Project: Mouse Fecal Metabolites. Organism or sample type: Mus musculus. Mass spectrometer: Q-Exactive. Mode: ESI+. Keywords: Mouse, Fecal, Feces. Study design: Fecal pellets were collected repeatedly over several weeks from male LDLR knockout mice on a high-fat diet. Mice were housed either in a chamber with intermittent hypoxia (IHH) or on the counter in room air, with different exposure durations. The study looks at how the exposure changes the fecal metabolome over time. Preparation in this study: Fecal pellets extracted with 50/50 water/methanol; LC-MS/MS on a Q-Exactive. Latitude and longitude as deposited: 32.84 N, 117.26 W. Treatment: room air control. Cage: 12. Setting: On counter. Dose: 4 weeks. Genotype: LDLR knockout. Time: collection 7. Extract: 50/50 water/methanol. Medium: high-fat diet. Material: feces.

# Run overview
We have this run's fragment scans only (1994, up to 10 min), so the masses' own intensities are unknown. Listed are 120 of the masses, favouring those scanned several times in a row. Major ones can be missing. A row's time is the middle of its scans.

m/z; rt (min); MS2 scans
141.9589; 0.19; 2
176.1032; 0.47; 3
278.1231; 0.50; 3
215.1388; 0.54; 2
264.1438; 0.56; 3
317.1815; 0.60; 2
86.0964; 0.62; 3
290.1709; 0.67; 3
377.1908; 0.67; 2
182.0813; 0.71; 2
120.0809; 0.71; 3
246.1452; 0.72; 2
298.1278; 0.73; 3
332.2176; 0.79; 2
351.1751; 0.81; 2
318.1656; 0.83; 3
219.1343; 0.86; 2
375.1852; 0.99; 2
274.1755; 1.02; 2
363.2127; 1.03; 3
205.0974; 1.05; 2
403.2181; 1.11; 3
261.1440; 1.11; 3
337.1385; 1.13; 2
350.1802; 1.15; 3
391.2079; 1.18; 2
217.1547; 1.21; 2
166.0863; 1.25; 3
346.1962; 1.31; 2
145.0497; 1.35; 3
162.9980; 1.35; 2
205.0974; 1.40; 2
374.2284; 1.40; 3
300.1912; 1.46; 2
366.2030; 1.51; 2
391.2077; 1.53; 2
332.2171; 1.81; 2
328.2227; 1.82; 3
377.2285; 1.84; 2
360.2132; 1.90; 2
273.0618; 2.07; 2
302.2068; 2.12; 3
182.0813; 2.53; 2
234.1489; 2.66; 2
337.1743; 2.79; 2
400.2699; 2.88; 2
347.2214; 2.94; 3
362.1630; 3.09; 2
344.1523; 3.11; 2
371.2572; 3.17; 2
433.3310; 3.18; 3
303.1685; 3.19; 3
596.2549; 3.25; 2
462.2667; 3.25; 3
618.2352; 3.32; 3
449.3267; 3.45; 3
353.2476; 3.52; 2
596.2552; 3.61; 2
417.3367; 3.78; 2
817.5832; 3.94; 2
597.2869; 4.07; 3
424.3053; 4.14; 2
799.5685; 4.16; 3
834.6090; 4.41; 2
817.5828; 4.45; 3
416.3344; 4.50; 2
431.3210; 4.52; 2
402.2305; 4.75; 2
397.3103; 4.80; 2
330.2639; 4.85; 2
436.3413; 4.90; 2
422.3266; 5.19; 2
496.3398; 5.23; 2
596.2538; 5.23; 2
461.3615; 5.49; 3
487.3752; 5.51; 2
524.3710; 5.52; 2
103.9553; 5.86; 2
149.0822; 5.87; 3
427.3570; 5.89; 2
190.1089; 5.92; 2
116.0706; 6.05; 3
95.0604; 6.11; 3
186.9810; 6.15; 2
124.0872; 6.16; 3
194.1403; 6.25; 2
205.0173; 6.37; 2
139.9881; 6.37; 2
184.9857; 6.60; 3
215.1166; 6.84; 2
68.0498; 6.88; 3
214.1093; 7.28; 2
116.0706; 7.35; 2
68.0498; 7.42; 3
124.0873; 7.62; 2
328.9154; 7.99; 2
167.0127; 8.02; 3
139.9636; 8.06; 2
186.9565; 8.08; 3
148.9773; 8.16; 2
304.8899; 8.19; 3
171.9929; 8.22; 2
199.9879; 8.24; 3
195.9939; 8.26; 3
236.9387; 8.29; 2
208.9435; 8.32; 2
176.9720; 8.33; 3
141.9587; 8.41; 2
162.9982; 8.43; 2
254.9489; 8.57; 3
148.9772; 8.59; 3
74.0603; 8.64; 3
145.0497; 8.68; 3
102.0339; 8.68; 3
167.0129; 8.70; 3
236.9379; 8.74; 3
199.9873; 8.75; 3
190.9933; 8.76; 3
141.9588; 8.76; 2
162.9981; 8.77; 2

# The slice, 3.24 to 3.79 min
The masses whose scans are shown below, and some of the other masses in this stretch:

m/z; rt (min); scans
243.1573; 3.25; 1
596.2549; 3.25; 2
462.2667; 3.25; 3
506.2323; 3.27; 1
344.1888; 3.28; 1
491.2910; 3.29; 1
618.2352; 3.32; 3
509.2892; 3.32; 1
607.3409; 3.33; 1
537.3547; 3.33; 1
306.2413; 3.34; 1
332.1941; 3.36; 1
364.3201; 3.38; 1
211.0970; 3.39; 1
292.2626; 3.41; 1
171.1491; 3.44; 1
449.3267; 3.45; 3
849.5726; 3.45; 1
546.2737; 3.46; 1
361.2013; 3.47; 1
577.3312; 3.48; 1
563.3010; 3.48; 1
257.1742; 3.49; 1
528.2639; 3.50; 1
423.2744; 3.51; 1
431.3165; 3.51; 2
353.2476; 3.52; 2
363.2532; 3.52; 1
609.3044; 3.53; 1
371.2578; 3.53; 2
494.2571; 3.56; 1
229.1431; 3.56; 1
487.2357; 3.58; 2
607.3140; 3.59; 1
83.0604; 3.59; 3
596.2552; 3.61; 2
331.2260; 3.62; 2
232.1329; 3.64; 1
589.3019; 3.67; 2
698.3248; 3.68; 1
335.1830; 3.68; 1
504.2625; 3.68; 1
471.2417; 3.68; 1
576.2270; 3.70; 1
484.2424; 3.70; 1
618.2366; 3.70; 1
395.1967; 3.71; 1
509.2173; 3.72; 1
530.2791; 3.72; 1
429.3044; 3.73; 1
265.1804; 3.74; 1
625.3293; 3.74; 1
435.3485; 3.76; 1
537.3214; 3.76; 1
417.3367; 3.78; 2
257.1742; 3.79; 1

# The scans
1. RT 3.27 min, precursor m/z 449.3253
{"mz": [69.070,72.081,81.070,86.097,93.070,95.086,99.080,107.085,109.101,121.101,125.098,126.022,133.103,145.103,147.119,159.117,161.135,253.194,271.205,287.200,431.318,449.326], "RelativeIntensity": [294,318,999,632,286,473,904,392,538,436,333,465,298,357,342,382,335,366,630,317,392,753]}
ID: Low-mass fragments fit 159.117 C12H15+, 121.101 C9H13+, 109.101 C8H13+, 107.085 C8H11+, 95.086 C7H11+, 93.070 C7H9+, 86.097 C5H12N+, 81.070 C6H9+, 72.081 C4H10N+, 69.070 C5H9+. No confident formula. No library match.

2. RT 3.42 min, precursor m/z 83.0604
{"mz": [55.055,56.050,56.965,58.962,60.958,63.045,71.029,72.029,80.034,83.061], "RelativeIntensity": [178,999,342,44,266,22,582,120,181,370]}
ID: Composition C4H7N2+; not identified further. A better scan would help confirm this.

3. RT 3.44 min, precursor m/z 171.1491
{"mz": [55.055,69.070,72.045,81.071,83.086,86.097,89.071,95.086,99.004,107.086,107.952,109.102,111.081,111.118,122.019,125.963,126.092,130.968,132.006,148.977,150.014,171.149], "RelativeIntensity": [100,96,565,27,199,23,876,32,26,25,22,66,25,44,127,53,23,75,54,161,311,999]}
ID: Tentatively 3-Cyclohexyl-1,1-dimethylurea, CN(C)C(=O)NC1CCCCC1 (C9H18N2O, [M+H]+). Confidence 0.62.
Annotated peaks: 55.055 C4H7+ | 69.070 C5H9+ | 72.045 C3H6NO+ (C6H13N lost) | 83.086 C6H11+ (C3H8N2O lost) | 89.071 C3H9N2O+ (C6H10 lost) | 109.102 C8H13+ (CH6N2O lost) | 111.118 C8H15+ (CH4N2O lost) | 171.149 C9H19N2O+ precursor
Chance of each structure for C9H18N2O [M+H]+: 3-Cyclohexyl-1,1-dimethylurea, CN(C)C(=O)NC1CCCCC1, p=62% | something else, p=38%

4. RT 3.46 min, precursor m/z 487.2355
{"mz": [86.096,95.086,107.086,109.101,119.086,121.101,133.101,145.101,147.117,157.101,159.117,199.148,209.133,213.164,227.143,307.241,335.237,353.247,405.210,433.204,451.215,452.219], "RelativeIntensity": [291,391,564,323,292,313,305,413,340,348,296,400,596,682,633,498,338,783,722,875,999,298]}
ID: Losses from the precursor: 2 H2O to 451.215, 3 H2O to 433.204. Low-mass fragments fit 159.117 C12H15+, 157.101 C12H13+, 147.117 C11H15+, 145.101 C11H13+, 133.101 C10H13+, 121.101 C9H13+, 119.086 C9H11+, 109.101 C8H13+, 107.086 C8H11+, 95.086 C7H11+, 86.096 C5H12N+. No confident formula. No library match.

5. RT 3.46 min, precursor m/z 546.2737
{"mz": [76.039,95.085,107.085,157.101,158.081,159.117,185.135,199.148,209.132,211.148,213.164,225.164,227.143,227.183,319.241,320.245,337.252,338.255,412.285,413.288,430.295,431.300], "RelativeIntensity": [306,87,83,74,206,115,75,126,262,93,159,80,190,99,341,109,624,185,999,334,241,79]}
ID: [M+H]+ of C26H43NO9S; a weak lead is CC(CCC(=O)NCC(=O)O)C1CCC2C3C(O)CC4CC(OS(=O)(=O)O)CCC4(C)C3CC(O)C12C or something close to it. Confidence 0.52. Likely class: Steroids and steroid derivatives.
Annotated peaks: 76.039 C2H6NO2+ | 95.085 C7H11+ | 107.085 C8H11+ | 157.101 C12H13+ | 158.081 C7H12NO3+ | 159.117 C12H15+ | 185.135 C11H21S+ | 199.148 C15H19+ | 209.132 C16H17+ | 211.148 C16H19+ | 213.164 C16H21+ | 225.164 C17H21+ | 227.143 C16H19O+ | 227.183 C14H27S+ | 319.241 C24H31+ | 337.252 C24H33O+ | 412.285 C23H40O6+•
Chance of each structure for C26H43NO9S [M+H]+: CC(CCC(=O)NCC(=O)O)C1CCC2C3C(O)CC4CC(OS(=O)(=O)O)CCC4(C)C3CC(O)C12C, p=20% | CC(CCC(=O)NCC(=O)O)C1CCC2C3C(OS(=O)(=O)O)CC4CC(O)CCC4(C)C3CC(O)C12C, p=6% | something else, p=74%

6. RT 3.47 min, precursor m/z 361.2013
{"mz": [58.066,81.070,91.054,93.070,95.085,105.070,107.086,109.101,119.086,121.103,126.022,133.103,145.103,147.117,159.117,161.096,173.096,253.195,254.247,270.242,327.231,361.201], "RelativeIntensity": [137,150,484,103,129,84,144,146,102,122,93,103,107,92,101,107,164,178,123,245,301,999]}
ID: Ion formula probably C21H29O5+. Confidence 0.80.
Annotated peaks: 81.070 C6H9+ | 91.054 C7H7+ | 93.070 C7H9+ | 95.085 C7H11+ | 105.070 C8H9+ | 107.086 C8H11+ | 109.101 C8H13+ | 119.086 C9H11+ | 147.117 C11H15+ | 159.117 C12H15+ | 161.096 C11H13O+ | 173.096 C12H13O+ | 253.195 C19H25+ | 361.201 C21H29O5+ precursor

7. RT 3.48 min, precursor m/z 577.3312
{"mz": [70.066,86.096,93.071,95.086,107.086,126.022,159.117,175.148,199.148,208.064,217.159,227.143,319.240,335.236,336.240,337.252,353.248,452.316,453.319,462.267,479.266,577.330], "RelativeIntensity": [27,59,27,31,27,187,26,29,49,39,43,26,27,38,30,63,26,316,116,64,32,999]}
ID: Ion formula probably C31H49N2O6S+. Confidence 0.76. Likely class: Steroids and steroid derivatives.
Annotated peaks: 70.066 C4H8N+ | 86.096 C5H12N+ | 93.071 C7H9+ | 95.086 C7H11+ | 107.086 C8H11+ | 126.022 C2H8NO3S+ | 159.117 C12H15+ | 175.148 C13H19+ | 199.148 C15H19+ | 208.064 C7H14NO4S+ | 217.159 C15H21O+ | 227.143 C16H19O+ | 336.240 C16H34NO6+ | 577.330 C31H49N2O6S+ precursor

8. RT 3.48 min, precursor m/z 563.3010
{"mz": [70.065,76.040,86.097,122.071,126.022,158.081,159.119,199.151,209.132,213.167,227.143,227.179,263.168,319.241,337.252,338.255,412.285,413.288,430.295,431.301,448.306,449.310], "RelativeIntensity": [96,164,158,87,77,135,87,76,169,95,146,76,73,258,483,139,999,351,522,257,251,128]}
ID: Comes out with scan 5, and together they fit one molecule, C26H43NO9S, as [M+H]+ there and [M+NH4]+ here. [M+NH4]+ of C26H43NO9S; a weak lead is CC(CCC(=O)NCC(=O)O)C1CCC2C3C(O)CC4CC(OS(=O)(=O)O)CCC4(C)C3CC(O)C12C or something close to it. Confidence 0.52. Likely class: Steroids and steroid derivatives.
Annotated peaks: 70.065 C4H8N+ | 76.040 C2H6NO2+ | 86.097 C5H12N+ | 126.022 C2H8NO3S+ | 158.081 C7H12NO3+ | 159.119 C9H19S+ | 199.151 C12H23S+ | 213.167 C13H25S+ | 227.143 C16H19O+ | 227.179 C17H23+ | 263.168 C13H27O3S+ | 412.285 C23H40O6+• | 449.310 C23H45O8+
Chance of each structure for C26H43NO9S [M+NH4]+: CC(CCC(=O)NCC(=O)O)C1CCC2C3C(O)CC4CC(OS(=O)(=O)O)CCC4(C)C3CC(O)C12C, p=27% | CC(CCC(=O)NCC(=O)O)C1CCC2C3C(OS(=O)(=O)O)CC4CC(O)CCC4(C)C3CC(O)C12C, p=8% | something else, p=65%

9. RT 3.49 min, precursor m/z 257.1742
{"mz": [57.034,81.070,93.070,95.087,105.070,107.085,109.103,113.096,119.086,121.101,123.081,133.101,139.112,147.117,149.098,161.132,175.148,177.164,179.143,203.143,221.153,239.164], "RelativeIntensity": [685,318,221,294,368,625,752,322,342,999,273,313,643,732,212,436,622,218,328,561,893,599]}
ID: Ion C14H25O4+, likely [M+H]+ of C14H24O4; structure open. Confidence 0.92.
Annotated peaks: 57.034 C3H5O+ | 81.070 C6H9+ | 93.070 C7H9+ | 95.087 C7H11+ | 105.070 C8H9+ | 107.085 C8H11+ | 113.096 C7H13O+ | 119.086 C9H11+ | 121.101 C9H13+ | 123.081 C8H11O+ | 133.101 C10H13+ | 139.112 C9H15O+ | 147.117 C11H15+ | 161.132 C12H17+ | 175.148 C13H19+ | 177.164 C13H21+ (CH4O4 lost) | 179.143 C12H19O+ (C2H6O3 lost) | 203.143 C14H19O+ (3 H2O lost) | 221.153 C14H21O2+ (2 H2O lost) | 239.164 C14H23O3+ (H2O lost)

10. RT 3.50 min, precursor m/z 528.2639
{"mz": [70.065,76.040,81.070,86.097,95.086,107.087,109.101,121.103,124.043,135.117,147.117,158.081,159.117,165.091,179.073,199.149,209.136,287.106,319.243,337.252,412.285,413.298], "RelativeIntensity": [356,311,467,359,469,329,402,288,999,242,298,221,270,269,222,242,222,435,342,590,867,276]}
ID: Ion formula probably C22H42NO13+. The call may need more than this one scan.

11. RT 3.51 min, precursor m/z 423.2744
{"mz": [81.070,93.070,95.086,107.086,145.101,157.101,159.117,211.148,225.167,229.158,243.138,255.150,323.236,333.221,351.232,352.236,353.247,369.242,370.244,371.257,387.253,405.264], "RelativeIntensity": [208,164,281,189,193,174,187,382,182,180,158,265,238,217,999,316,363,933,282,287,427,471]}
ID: Ion C24H39O6+, likely [M+H]+ of C24H38O6; structure open. Confidence 0.94. Likely class: Steroids and steroid derivatives.
Annotated peaks: 81.070 C6H9+ | 93.070 C7H9+ | 95.086 C7H11+ | 107.086 C8H11+ | 145.101 C11H13+ | 157.101 C12H13+ | 159.117 C12H15+ | 211.148 C16H19+ | 229.158 C16H21O+ | 323.236 C23H31O+ | 333.221 C24H29O+ | 351.232 C24H31O2+ | 369.242 C24H33O3+ (3 H2O lost) | 387.253 C24H35O4+ (2 H2O lost) | 405.264 C24H37O5+ (H2O lost)
Chance of each structure for C24H38O6 [M+H]+: CC(CCC(=O)O)C1CCC2C3C(=O)C(O)C4CC(O)CCC4(C)C3CC(O)C12C, p=17% | CC(CCC(=O)O)C1CCC2C3C(O)CC4CC(O)CCC4(C)C3C(=O)C(O)C12C, p=11% | something else, p=72%

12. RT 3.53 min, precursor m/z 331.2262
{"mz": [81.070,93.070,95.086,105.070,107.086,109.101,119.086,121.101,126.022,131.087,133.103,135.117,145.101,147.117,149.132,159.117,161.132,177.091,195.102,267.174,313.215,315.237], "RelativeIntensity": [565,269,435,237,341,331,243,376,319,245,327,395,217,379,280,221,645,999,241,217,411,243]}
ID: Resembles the [M+H-H2O]+ spectrum of Androsterone (CC12CCC3C(CCC4CC(O)CCC43C)C1CCC2=O, m/z 273.2213); the precursor differs by +C2H2O2. That gives C21H31O3+. The formula is firmer than the structure.
Annotated peaks: 81.070 C6H9+ | 93.070 C7H9+ | 95.086 C7H11+ | 105.070 C8H9+ | 107.086 C8H11+ | 109.101 C8H13+ | 119.086 C9H11+ | 121.101 C9H13+ | 135.117 C10H15+ | 145.101 C11H13+ | 147.117 C11H15+ | 149.132 C11H17+ | 159.117 C12H15+ | 161.132 C12H17+ | 177.091 C11H13O2+ | 195.102 C11H15O3+ | 313.215 C21H29O2+ (H2O lost)

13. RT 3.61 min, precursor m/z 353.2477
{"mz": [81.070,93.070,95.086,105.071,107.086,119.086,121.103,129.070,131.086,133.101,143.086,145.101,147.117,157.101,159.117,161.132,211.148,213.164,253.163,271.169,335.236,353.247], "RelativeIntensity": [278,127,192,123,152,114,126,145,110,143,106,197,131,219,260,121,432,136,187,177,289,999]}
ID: Ion formula probably C24H33O2+. Possibly formed in the source. Confidence 0.81.
Annotated peaks: 81.070 C6H9+ | 93.070 C7H9+ | 95.086 C7H11+ | 105.071 C8H9+ | 107.086 C8H11+ | 119.086 C9H11+ | 129.070 C10H9+ | 131.086 C10H11+ | 133.101 C10H13+ | 143.086 C11H11+ | 145.101 C11H13+ | 147.117 C11H15+ | 157.101 C12H13+ | 159.117 C12H15+ | 161.132 C12H17+ | 211.148 C16H19+ | 213.164 C16H21+ | 271.169 C18H23O2+ (C6H10 lost) | 335.236 C24H31O+ (H2O lost) | 353.247 C24H33O2+ precursor

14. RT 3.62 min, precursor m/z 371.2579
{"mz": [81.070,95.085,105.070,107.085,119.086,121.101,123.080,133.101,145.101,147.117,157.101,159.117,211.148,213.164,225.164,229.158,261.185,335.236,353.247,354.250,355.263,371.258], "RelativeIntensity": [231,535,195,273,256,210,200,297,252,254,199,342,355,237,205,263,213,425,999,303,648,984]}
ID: Composition C24H35O3+; not identified further. Confidence 1.00. Likely class: Steroids and steroid derivatives. Possibly formed in the source.
Annotated peaks: 81.070 C6H9+ | 95.085 C7H11+ | 105.070 C8H9+ | 107.085 C8H11+ | 119.086 C9H11+ | 121.101 C9H13+ | 123.080 C8H11O+ | 133.101 C10H13+ | 145.101 C11H13+ | 147.117 C11H15+ | 157.101 C12H13+ | 159.117 C12H15+ | 211.148 C16H19+ | 213.164 C16H21+ | 225.164 C17H21+ | 229.158 C16H21O+ | 261.185 C17H25O2+ | 335.236 C24H31O+ (2 H2O lost) | 353.247 C24H33O2+ (H2O lost) | 371.258 C24H35O3+ precursor

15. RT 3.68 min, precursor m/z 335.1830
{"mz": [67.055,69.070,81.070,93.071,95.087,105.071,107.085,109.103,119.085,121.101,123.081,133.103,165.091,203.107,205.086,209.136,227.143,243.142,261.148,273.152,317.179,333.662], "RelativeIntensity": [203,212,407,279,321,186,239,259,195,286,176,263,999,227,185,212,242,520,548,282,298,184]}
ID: Ion formula probably C17H28NaO5+. The call may need more than this one scan.

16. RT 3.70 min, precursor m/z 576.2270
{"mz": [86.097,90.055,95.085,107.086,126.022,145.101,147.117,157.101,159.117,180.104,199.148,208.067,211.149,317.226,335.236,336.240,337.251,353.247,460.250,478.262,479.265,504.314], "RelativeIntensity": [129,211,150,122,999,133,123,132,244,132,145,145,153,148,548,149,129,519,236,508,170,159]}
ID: Composition C26H42NO9S2+; not identified further. Confidence 0.99. Likely class: Steroids and steroid derivatives.
Annotated peaks: 86.097 C5H12N+ | 90.055 C3H8NO2+ | 95.085 C7H11+ | 107.086 C8H11+ | 126.022 C2H8NO3S+ | 145.101 C11H13+ | 147.117 C11H15+ | 157.101 C12H13+ | 159.117 C12H15+ | 180.104 C7H18NO2S+ | 199.148 C15H19+ | 211.149 C16H19+ | 317.226 C24H29+ | 335.236 C24H31O+ | 337.251 C24H33O+ | 353.247 C24H33O2+ | 460.250 C23H40O7S+• | 478.262 C26H40NO5S+ (H2O4S lost)

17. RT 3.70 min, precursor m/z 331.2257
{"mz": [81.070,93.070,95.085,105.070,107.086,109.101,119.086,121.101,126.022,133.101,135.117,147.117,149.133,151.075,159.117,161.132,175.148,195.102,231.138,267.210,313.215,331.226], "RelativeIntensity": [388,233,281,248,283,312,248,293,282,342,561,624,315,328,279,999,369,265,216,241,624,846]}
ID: Level 3: related to the [M+H-H2O]+ ion of a known compound, CC(CC(=O)O)C1CCC2C3CC(O)C4CC(O)CCC4(C)C3CCC12C, with -C2H6 (-30.0470 Da). That gives C21H31O3+. Treat the relationship as a lead only.
Annotated peaks: 95.085 C7H11+ | 105.070 C8H9+ | 107.086 C8H11+ | 109.101 C8H13+ | 119.086 C9H11+ | 121.101 C9H13+ | 133.101 C10H13+ | 135.117 C10H15+ | 147.117 C11H15+ | 149.133 C11H17+ | 151.075 C9H11O2+ | 159.117 C12H15+ | 161.132 C12H17+ | 175.148 C13H19+ | 231.138 C15H19O2+ | 313.215 C21H29O2+ (H2O lost) | 331.226 C21H31O3+ precursor

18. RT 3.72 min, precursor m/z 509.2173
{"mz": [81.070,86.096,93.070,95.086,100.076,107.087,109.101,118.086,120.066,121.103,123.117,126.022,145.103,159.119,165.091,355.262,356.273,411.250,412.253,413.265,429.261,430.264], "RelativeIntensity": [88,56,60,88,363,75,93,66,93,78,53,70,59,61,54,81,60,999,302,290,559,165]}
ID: Ion C24H38NaO8S+, likely [M+Na]+ of C24H38O8S; structure open. Confidence 0.92. Likely class: Steroids and steroid derivatives.
Annotated peaks: 81.070 C6H9+ | 93.070 C7H9+ | 95.086 C7H11+ | 107.087 C8H11+ | 109.101 C8H13+ | 123.117 C9H15+ | 165.091 C10H13O2+ | 355.262 C22H36NaO2+ | 411.250 C24H36NaO4+ (H2O4S lost) | 413.265 C24H38NaO4+ (O4S lost) | 429.261 C24H38NaO5+ (SO3 lost)
Chance of each structure for C24H38O8S [M+Na]+: CC(CCC(=O)O)C1CCC2C3C(OS(=O)(=O)O)CC4CC(=O)CCC4(C)C3CC(O)C12C, p=7% | CC(CCC(=O)O)C1CCC2C3C(O)CC4CC(OS(=O)(=O)O)CCC4(C)C3CC(=O)C12C (in silico), p=4% | something else, p=89%

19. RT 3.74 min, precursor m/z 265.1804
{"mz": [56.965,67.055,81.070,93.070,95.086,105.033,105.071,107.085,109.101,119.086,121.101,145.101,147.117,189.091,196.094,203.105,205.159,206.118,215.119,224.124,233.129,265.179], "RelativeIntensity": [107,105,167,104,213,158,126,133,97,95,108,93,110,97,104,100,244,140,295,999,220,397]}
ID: Ion formula probably C16H25O3+. Much of the strong signal is not assigned to this ion.

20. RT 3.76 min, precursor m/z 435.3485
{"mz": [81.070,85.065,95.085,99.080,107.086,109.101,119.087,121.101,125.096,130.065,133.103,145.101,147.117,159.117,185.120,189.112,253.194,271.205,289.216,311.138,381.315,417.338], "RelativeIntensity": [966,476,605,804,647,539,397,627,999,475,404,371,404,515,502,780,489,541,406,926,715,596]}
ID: Composition C27H47O4+; not identified further. Confidence 1.00. Likely class: Steroids and steroid derivatives.
Annotated peaks: 81.070 C6H9+ | 85.065 C5H9O+ | 95.085 C7H11+ | 99.080 C6H11O+ | 107.086 C8H11+ | 109.101 C8H13+ | 121.101 C9H13+ | 125.096 C8H13O+ | 145.101 C11H13+ | 147.117 C11H15+ | 159.117 C12H15+ | 189.112 C9H17O4+ | 289.216 C19H29O2+ | 381.315 C27H41O+ (3 H2O lost) | 417.338 C27H45O3+ (H2O lost)

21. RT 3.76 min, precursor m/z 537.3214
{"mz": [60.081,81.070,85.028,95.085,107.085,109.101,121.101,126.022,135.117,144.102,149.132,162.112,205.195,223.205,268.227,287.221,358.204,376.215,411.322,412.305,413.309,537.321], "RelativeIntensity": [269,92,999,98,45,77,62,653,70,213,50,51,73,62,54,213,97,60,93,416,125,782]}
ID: Ion C25H49N2O8S+, likely [M+H]+ of C25H48N2O8S; structure open. Confidence 0.98. Likely class: Fatty Acyls.
Annotated peaks: 60.081 C3H10N+ | 81.070 C6H9+ | 85.028 C4H5O2+ | 95.085 C7H11+ | 107.085 C8H11+ | 109.101 C8H13+ | 121.101 C9H13+ | 126.022 C2H8NO3S+ | 135.117 C10H15+ | 144.102 C7H14NO2+ | 149.132 C11H17+ | 162.112 C7H16NO3+ | 205.195 C15H25+ | 223.205 C15H27O+ | 268.227 C16H30NO2+ | 287.221 C16H31O4+ | 358.204 C18H32NO4S+ | 376.215 C18H34NO5S+ | 411.322 C23H43N2O4+ | 412.305 C23H42NO5+ | 537.321 C25H49N2O8S+ precursor
Chance of each structure for C25H48N2O8S [M+H]+: C[N+](C)(C)CC(CC(=O)[O-])OC(=O)CCCCCCCCCCCCCCC(=O)NCCS(=O)(=O)O (in silico), p=21% | something else, p=79%

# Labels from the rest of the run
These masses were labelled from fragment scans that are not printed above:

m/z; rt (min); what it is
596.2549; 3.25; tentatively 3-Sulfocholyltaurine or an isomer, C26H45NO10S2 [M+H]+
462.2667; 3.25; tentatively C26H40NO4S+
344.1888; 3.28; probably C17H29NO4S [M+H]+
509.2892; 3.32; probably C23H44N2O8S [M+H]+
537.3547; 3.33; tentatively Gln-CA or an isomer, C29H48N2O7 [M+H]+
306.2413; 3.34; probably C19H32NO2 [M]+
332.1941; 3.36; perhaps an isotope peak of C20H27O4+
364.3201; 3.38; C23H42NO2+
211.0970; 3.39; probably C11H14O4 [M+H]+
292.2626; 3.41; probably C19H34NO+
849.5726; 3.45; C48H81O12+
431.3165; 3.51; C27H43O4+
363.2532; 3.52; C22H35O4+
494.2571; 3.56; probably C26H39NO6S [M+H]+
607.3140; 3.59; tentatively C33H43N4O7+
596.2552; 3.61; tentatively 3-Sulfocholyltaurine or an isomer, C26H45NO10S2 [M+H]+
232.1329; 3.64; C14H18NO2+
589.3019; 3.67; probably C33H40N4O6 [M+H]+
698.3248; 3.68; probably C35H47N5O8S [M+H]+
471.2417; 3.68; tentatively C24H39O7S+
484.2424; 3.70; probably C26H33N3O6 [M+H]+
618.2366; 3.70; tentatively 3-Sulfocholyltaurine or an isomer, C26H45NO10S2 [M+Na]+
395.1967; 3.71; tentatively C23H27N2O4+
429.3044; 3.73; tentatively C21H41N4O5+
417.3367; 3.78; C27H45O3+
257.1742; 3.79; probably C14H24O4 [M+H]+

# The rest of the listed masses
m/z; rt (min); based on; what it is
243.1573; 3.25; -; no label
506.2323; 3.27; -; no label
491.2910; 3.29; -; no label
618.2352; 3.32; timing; probably [M+Na]+ of the molecule that gives 596.2549 (tentatively 3-Sulfocholyltaurine or an isomer)
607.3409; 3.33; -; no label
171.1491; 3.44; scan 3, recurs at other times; tentatively 3-Cyclohexyl-1,1-dimethylurea, C9H18N2O [M+H]+ (perhaps background, or a peak's tail)
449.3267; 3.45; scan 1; no label
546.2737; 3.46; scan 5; tentatively CC(CCC(=O)NCC(=O)O)C1CCC2C3C(O)CC4CC(OS(=O)(=O)O)CCC4(C)C3CC(O)C12C or an isomer, C26H43NO9S [M+H]+
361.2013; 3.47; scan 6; tentatively C21H29O5+
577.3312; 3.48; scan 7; tentatively C31H49N2O6S+
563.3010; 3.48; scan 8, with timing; probably [M+NH4]+ of the molecule that gives 546.2737 (C26H43NO9S)
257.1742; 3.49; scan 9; probably C14H24O4 [M+H]+
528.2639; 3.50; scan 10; tentatively C22H42NO13+
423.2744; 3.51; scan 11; probably C24H38O6 [M+H]+
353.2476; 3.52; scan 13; tentatively C24H33O2+
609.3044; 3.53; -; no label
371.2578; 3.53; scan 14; C24H35O3+
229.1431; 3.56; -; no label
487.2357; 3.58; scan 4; no label
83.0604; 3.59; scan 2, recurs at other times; probably C4H7N2+ (perhaps background, or a peak's tail)
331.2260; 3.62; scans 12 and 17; C21H31O3+
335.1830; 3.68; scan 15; tentatively C17H28NaO5+
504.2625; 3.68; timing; probably [M+NH4]+ of the molecule that gives 509.2173 (C24H38O8S)
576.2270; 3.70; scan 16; C26H42NO9S2+
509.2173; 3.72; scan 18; probably C24H38O8S [M+Na]+
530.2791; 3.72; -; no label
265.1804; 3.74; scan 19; tentatively C16H25O3+ (the spectrum may be mixed)
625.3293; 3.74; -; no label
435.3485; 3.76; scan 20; C27H47O4+
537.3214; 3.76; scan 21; probably C25H48N2O8S [M+H]+

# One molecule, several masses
- At 3.25 min, 2 masses probably come from one molecule, tentatively 3-Sulfocholyltaurine or an isomer (C26H45NO10S2): 596.2549 [M+H]+ and 618.2352 [M+Na]+.
- At 3.46 min, 2 masses probably come from one molecule, tentatively CC(CCC(=O)NCC(=O)O)C1CCC2C3C(O)CC4CC(OS(=O)(=O)O)CCC4(C)C3CC(O)C12C or an isomer (C26H43NO9S): 546.2737 [M+H]+ and 563.3010 [M+NH4]+.
- At 3.72 min, 2 masses probably come from one molecule, C24H38O8S: 509.2173 [M+Na]+ and 504.2625 [M+NH4]+.